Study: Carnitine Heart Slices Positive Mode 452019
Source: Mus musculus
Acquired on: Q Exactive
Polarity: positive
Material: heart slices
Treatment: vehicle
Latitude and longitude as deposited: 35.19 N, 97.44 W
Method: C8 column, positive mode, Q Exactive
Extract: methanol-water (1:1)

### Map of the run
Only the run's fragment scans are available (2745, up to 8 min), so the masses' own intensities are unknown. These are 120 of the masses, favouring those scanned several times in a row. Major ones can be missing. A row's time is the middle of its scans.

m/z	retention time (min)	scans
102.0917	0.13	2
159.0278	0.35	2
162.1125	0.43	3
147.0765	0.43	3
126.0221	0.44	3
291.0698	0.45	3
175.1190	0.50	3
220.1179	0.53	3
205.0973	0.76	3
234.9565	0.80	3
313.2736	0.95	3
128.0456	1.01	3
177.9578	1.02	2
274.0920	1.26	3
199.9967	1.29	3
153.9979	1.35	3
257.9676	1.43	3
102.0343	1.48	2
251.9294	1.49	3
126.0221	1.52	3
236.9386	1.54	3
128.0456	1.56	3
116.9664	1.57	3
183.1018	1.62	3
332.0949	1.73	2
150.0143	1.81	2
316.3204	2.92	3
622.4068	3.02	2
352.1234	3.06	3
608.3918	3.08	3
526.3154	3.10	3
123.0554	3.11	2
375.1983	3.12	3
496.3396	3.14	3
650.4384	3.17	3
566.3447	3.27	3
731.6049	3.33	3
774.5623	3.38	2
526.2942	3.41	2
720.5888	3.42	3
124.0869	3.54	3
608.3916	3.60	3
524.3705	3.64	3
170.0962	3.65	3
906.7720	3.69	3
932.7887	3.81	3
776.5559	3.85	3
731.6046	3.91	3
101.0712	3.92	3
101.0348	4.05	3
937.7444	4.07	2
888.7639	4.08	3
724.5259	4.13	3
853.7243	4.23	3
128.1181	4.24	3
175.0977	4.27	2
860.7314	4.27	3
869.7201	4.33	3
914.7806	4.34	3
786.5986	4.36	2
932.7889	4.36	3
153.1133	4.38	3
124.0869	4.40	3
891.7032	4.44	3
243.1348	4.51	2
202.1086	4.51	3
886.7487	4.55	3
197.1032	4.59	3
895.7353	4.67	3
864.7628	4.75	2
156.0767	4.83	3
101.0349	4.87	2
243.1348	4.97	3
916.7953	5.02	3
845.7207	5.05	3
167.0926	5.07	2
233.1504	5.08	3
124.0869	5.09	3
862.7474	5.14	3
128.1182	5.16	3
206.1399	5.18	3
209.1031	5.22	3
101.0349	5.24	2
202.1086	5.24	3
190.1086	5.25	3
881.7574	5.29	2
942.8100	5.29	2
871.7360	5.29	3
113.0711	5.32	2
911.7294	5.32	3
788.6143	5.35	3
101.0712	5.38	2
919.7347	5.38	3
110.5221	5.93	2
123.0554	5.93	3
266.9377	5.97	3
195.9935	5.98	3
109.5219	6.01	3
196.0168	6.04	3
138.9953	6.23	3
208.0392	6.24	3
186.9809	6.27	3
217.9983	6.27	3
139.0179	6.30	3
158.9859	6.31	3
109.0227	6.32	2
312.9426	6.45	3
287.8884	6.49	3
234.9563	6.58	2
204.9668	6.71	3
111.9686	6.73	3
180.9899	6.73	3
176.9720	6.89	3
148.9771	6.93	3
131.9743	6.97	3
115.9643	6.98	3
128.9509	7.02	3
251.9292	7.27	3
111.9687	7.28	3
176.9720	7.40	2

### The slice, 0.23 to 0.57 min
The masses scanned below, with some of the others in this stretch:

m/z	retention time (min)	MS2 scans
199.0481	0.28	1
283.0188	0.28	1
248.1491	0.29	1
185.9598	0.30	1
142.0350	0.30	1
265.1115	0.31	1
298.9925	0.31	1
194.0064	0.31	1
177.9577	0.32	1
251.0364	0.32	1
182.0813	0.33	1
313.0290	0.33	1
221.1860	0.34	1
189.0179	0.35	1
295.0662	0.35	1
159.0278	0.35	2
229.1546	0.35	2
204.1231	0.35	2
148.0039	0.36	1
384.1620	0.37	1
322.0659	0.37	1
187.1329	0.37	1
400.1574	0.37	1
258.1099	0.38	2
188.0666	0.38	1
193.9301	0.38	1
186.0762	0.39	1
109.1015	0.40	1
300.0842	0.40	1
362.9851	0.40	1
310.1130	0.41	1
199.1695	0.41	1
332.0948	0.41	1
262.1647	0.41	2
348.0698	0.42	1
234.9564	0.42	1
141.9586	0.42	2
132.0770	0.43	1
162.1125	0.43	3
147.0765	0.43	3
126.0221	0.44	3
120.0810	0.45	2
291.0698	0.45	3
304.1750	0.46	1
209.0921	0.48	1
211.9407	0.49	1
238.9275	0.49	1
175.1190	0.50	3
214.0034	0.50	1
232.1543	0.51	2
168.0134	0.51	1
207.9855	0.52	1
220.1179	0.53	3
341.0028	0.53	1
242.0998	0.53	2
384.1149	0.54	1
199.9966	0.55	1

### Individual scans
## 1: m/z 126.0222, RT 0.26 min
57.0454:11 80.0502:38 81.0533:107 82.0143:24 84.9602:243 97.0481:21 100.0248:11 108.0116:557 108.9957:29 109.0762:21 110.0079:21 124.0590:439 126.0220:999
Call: Best structure, with high confidence: Taurine, NCCS(=O)(=O)O (C2H7NO3S, [M+H]+).

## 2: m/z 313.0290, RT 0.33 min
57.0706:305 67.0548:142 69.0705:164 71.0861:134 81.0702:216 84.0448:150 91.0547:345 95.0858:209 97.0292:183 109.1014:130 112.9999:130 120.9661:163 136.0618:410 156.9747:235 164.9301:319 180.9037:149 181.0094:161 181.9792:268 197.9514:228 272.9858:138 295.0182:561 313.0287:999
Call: Low-mass fragments fit 109.1014 C8H13+, 97.0292 C5H5O2+, 95.0858 C7H11+, 91.0547 C7H7+, 84.0448 C4H6NO+, 81.0702 C6H9+, 71.0861 C5H11+, 69.0705 C5H9+, 67.0548 C5H7+, 57.0706 C4H9+.

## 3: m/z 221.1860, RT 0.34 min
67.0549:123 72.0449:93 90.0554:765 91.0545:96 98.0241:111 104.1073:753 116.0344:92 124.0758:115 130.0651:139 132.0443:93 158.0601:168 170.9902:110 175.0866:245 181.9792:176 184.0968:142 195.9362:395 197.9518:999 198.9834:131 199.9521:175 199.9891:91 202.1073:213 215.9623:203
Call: Low-mass fragments fit 104.1073 C5H14NO+, 90.0554 C3H8NO2+.

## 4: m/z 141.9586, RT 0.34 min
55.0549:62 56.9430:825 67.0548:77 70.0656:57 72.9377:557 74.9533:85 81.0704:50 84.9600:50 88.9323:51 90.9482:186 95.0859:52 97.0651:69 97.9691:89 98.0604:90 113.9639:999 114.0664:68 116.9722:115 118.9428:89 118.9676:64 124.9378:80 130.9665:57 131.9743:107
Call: Likely inorganic or metal-containing ion.

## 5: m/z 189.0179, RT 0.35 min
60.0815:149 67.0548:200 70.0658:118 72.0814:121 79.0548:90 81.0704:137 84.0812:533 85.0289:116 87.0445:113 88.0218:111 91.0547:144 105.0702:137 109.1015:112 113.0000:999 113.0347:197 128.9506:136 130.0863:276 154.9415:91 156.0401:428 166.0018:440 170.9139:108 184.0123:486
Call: Low-mass fragments fit 113.0347 C4H5N2O2+, 85.0289 C4H5O2+.

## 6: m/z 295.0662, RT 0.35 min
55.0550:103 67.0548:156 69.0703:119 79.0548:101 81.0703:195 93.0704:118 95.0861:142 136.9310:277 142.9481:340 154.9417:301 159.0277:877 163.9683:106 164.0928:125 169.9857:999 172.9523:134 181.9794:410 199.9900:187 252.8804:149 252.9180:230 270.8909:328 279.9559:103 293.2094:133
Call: Best ion formula, uncertain: C10H8N8NaO2+. Another ion of the same compound would help confirm this. Much of the strong signal is not assigned to this ion.

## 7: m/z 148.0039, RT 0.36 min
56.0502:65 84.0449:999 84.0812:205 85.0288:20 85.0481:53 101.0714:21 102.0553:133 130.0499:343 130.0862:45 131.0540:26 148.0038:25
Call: Appears at about the same time as scan 1, and the two masses fit one molecule, C2H7NO3S, as [M+H]+ there and [M+Na]+ here. That would make the ion C2H7NNaO3S+.

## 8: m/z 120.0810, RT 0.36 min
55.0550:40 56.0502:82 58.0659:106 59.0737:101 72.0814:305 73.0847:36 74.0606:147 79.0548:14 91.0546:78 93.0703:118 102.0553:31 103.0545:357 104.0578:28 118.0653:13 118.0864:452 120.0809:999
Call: Ion formula C8H10N+; adduct and structure open.

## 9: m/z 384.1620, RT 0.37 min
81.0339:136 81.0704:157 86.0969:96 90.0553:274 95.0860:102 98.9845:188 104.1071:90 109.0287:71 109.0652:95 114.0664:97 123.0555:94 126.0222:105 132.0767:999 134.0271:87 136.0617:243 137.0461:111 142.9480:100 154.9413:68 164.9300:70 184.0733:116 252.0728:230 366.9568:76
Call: Low-mass fragments fit 137.0461 C5H5N4O+, 123.0555 C6H7N2O+, 114.0664 C4H8N3O+, 109.0652 C7H9O+, 109.0287 C6H5O2+, 104.1071 C5H14NO+, 95.0860 C7H11+, 90.0553 C3H8NO2+, 86.0969 C5H12N+, 81.0704 C6H9+, 81.0339 C5H5O+.

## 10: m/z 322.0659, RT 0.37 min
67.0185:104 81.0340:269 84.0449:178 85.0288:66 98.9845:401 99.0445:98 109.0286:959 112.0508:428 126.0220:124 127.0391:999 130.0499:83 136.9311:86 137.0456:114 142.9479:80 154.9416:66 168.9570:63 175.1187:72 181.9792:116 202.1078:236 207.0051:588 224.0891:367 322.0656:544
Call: Best ion formula, uncertain: C9H18NNaO8P+. A better scan would help confirm this.
Peaks: m/z 67.0185 C4H3O+ | m/z 81.0340 C5H5O+ | m/z 84.0449 C4H6NO+ | m/z 85.0288 C4H5O2+ | m/z 99.0445 C5H7O2+ | m/z 109.0286 C6H5O2+ | m/z 127.0391 C6H7O3+ | m/z 130.0499 C5H8NO3+ | m/z 137.0456 C4H9O5+ | m/z 207.0051 C6H8O6P+ | m/z 224.0891 C9H15NNaO4+ | m/z 322.0656 precursor
Candidates for C9H18NO8P [M+Na]+, with the chance of each: Phosphopantothenic acid, CC(C)(COP(=O)(O)O)C(O)C(=O)NCCC(=O)O, p=26% | O=C(O)C1CCCN1CC(O)C(O)COP(=O)(O)O, p=4% | other, p=70%

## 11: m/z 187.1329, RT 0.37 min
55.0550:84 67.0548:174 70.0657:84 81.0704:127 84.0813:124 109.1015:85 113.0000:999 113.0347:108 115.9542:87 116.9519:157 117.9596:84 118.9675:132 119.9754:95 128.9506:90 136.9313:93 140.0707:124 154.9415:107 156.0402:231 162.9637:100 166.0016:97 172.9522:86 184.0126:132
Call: Low-mass fragments fit 109.1015 C8H13+, 81.0704 C6H9+, 67.0548 C5H7+, 55.0550 C4H7+.

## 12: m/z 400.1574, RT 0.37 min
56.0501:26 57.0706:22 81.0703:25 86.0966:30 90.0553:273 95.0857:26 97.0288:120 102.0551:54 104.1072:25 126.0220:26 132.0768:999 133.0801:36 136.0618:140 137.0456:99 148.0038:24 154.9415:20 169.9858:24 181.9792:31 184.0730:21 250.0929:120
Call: Low-mass fragments fit 102.0551 C4H8NO2+, 97.0288 C5H5O2+, 90.0553 C3H8NO2+.

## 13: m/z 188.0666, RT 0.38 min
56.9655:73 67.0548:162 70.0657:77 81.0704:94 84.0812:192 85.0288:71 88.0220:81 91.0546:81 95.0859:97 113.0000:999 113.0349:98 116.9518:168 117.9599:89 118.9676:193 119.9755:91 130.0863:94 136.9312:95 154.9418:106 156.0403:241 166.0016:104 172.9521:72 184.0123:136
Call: Best ion formula, uncertain: C6H10N3O4+. This spectrum alone may not be enough to confirm it. Much of the strong signal is not assigned to this ion.

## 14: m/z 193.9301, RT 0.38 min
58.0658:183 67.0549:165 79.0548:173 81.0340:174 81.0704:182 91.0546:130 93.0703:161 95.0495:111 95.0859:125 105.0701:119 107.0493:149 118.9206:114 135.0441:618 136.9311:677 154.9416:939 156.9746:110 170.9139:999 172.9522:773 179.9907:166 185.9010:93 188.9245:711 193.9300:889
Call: Probably not a sample metabolite as such: iron adduct ion, FeC3H5NO3Cl+. A better scan would help confirm this.

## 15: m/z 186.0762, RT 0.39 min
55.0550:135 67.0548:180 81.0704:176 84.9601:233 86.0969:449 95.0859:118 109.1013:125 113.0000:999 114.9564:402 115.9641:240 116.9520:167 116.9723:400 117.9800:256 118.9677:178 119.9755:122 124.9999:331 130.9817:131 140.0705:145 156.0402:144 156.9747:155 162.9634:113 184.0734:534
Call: Precursor loses CH2O2 to 140.0705. Low-mass fragments fit 81.0704 C6H9+, 67.0548 C5H7+, 55.0550 C4H7+.

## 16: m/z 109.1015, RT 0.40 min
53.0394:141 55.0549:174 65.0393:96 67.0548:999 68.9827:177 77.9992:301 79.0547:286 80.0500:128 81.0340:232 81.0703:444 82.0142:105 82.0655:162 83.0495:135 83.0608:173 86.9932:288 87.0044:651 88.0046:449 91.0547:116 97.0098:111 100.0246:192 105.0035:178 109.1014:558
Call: Best ion formula, uncertain: C8H13+. A better scan would help confirm this.

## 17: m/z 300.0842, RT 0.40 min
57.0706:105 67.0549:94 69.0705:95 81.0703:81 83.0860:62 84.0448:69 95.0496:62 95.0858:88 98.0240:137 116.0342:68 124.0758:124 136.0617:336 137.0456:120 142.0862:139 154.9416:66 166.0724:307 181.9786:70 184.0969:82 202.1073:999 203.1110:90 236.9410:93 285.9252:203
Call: Tentatively Phosphopantothenic acid, CC(C)(COP(=O)(O)O)C(O)C(=O)NCCC(=O)O (C9H18NO8P, [M+H]+).
Peaks: m/z 57.0706 C4H9+ | m/z 67.0549 C5H7+ | m/z 69.0705 C5H9+ | m/z 81.0703 C6H9+ | m/z 83.0860 C6H11+ | m/z 84.0448 C4H6NO+ | m/z 95.0496 C6H7O+ | m/z 95.0858 C7H11+ | m/z 98.0240 C4H4NO2+ | m/z 116.0342 C4H6NO3+ | m/z 124.0758 C7H10NO+ | m/z 136.0617 C4H10NO4+ | m/z 137.0456 C4H9O5+ | m/z 142.0862 C7H12NO2+ | m/z 166.0724 C5H12NO5+ | m/z 202.1073 C9H16NO4+
Candidates for C9H18NO8P [M+H]+, with the chance of each: Phosphopantothenic acid, CC(C)(COP(=O)(O)O)C(O)C(=O)NCCC(=O)O, p=63% | CC(C)(CO)C(O)C(=O)NCCC(=O)OP(=O)(O)O, p=5% | CC(C)(CO)C(OP(=O)(O)O)C(=O)NCCC(=O)O, p=3% | other, p=29%

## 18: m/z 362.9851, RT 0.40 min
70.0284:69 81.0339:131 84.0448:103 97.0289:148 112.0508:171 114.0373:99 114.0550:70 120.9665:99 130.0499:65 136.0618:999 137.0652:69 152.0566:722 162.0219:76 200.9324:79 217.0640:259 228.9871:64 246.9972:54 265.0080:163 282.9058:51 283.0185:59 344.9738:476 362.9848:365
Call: Ion C6H14NaO12P2+, likely [M+Na]+ of C6H14O12P2; structure open.

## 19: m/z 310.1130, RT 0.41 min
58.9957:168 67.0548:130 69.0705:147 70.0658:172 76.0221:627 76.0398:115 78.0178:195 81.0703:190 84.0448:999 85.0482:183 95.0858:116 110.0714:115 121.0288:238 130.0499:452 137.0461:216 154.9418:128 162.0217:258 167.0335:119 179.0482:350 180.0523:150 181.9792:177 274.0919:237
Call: [M+H]+ of C11H19NO9; a weak lead is N-acetylneuraminate, CC(=O)NC1C(O)CC(O)(C(=O)O)OC1C(O)C(O)CO or something close to it.
Peaks: m/z 67.0548 C5H7+ | m/z 69.0705 C5H9+ | m/z 70.0658 C4H8N+ | m/z 76.0398 C2H6NO2+ | m/z 78.0178 CH4NO3+ | m/z 81.0703 C6H9+ | m/z 84.0448 C4H6NO+ | m/z 95.0858 C7H11+ | m/z 121.0288 C7H5O2+ | m/z 130.0499 C5H8NO3+ | m/z 167.0335 C8H7O4+ | m/z 274.0919 C11H16NO7+
Candidates for C11H19NO9 [M+H]+, with the chance of each: N-acetylneuraminate, CC(=O)NC1C(O)CC(O)(C(=O)O)OC1C(O)C(O)CO, p=34% | Aceneuramic acid, CC(=O)NC(C(O)CC(=O)C(=O)O)C(O)C(O)C(O)CO, p=18% | CC(=O)NC(C(O)C(O)CO)C1OC(O)(C(=O)O)CC1O, p=5% | other, p=43%

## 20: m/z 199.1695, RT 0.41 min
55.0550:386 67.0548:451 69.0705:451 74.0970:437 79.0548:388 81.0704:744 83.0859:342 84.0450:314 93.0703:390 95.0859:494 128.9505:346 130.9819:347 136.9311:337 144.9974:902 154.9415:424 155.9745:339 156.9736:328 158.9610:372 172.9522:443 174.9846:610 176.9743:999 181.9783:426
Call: Low-mass fragments fit 95.0859 C7H11+, 83.0859 C6H11+, 81.0704 C6H9+, 69.0705 C5H9+, 67.0548 C5H7+, 55.0550 C4H7+.

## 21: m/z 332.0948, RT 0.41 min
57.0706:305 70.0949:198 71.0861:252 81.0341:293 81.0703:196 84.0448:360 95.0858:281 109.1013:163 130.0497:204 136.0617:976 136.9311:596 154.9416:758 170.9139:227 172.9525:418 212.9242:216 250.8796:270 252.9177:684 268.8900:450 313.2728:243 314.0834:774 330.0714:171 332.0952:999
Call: Appears at about the same time as scan 19, and the two masses fit one molecule, C11H19NO9, as [M+H]+ there and [M+Na]+ here. So this ion is probably C11H19NNaO9+.

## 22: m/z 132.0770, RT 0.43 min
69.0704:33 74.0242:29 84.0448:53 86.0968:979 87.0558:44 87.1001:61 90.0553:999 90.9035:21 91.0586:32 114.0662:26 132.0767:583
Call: [M+H]+ of C4H9N3O2, probably Creatine, CN(CC(=O)O)C(=N)N.
Peaks: m/z 87.0558 C3H7N2O+ | m/z 90.0553 C3H8NO2+ | m/z 132.0767 precursor
Candidates for C4H9N3O2 [M+H]+, with the chance of each: Creatine, CN(CC(=O)O)C(=N)N, p=87% | other, p=13%

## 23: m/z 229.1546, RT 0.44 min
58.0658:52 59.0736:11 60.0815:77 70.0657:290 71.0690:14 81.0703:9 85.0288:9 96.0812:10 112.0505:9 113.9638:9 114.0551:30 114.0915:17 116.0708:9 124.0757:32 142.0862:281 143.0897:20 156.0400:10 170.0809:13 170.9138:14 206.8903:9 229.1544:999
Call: Tentatively Tmap, CC(C(=O)N1CCCC1C(=O)[O-])[N+](C)(C)C (C11H21N2O3, [M]+). Class: Carboxylic acids and derivatives.
Peaks: m/z 58.0658 C3H8N+ | m/z 60.0815 C3H10N+ | m/z 70.0657 C4H8N+ | m/z 114.0551 C5H8NO2+ | m/z 114.0915 C6H12NO+ | m/z 124.0757 C7H10NO+ | m/z 142.0862 C7H12NO2+ | m/z 170.0809 C8H12NO3+ | m/z 229.1544 precursor
Candidates for C11H20N2O3 [M]+, with the chance of each: Tmap, CC(C(=O)N1CCCC1C(=O)[O-])[N+](C)(C)C, p=70% | other, p=30%

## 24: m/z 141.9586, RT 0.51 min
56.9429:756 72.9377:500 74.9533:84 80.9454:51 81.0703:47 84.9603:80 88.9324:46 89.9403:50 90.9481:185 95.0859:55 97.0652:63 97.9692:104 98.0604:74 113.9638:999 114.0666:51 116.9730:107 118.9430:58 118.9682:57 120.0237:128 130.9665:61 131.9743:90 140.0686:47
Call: Probably not a sample metabolite as such: iron adduct ion, FeC3H4NO2+.

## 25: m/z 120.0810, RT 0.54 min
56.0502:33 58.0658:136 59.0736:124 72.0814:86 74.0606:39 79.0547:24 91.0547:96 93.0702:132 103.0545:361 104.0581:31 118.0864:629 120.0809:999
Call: Ion formula C8H10N+; adduct and structure open.

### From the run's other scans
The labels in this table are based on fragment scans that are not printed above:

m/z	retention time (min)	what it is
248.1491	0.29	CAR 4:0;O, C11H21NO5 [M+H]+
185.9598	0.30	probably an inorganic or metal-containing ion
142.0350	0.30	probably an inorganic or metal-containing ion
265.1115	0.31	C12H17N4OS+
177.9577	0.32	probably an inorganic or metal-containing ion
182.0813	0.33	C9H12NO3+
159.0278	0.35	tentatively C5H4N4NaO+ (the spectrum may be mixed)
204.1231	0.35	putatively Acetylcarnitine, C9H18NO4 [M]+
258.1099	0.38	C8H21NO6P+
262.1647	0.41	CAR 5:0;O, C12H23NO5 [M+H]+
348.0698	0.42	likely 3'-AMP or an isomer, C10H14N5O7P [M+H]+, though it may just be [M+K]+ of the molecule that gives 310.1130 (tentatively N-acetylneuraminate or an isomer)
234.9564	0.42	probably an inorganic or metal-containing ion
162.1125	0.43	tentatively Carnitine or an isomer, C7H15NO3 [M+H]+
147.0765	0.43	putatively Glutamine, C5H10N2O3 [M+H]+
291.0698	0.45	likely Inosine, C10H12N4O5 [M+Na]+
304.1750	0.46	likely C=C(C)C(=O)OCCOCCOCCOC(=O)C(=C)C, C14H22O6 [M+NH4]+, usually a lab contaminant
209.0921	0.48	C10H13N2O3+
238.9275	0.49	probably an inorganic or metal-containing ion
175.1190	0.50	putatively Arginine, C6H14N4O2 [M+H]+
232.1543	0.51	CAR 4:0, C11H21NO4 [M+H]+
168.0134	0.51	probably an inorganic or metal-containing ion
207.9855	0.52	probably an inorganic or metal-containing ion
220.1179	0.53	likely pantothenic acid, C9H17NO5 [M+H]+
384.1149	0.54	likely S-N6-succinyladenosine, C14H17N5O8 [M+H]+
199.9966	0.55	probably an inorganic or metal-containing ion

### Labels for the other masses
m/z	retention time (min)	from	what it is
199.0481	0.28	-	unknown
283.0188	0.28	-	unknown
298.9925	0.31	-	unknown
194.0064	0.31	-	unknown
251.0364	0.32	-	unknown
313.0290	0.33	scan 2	unknown
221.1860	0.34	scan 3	unknown
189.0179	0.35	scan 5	unknown
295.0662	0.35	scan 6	tentatively C10H8N8NaO2+ (the spectrum may be mixed)
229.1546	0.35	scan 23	tentatively Tmap, C11H21N2O3 [M]+
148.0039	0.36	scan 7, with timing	probably [M+Na]+ of the molecule that gives 126.0221 (likely Taurine)
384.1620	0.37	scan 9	unknown
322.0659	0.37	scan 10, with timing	probably [M+Na]+ of the molecule that gives 300.0842 (tentatively Phosphopantothenic acid)
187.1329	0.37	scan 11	unknown
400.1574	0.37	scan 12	unknown
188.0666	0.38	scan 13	tentatively C6H10N3O4+ (the spectrum may be mixed)
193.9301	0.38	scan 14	probably an iron adduct ion
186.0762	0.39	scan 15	unknown
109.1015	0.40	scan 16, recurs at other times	tentatively C8H13+ (perhaps background, or a peak's tail)
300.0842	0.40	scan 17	tentatively Phosphopantothenic acid, C9H18NO8P [M+H]+
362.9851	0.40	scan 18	probably C6H14O12P2 [M+Na]+
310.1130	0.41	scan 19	tentatively N-acetylneuraminate or an isomer, C11H19NO9 [M+H]+
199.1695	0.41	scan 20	unknown
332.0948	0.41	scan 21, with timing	probably [M+Na]+ of the molecule that gives 310.1130 (tentatively N-acetylneuraminate or an isomer)
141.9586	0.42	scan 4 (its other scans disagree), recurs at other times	probably an inorganic or metal-containing ion (perhaps background, or a peak's tail)
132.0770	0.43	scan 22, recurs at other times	likely Creatine, C4H9N3O2 [M+H]+ (perhaps background, or a peak's tail)
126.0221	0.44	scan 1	likely Taurine, C2H7NO3S [M+H]+
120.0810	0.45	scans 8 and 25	probably C8H10N+
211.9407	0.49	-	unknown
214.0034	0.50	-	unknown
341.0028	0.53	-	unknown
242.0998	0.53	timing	probably [M+Na]+ of the molecule that gives 220.1179 (likely pantothenic acid)

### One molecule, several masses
- At 0.40 min, 2 masses probably come from one molecule, tentatively Phosphopantothenic acid (C9H18NO8P): 300.0842 [M+H]+ and 322.0659 [M+Na]+.
- At 0.41 min, 2 masses probably come from one molecule, tentatively N-acetylneuraminate or an isomer (C11H19NO9): 310.1130 [M+H]+ and 332.0948 [M+Na]+.
- At 0.44 min, 2 masses probably come from one molecule, likely Taurine (C2H7NO3S): 126.0221 [M+H]+ and 148.0039 [M+Na]+.
- At 0.53 min, 2 masses probably come from one molecule, likely pantothenic acid (C9H17NO5): 220.1179 [M+H]+ and 242.0998 [M+Na]+.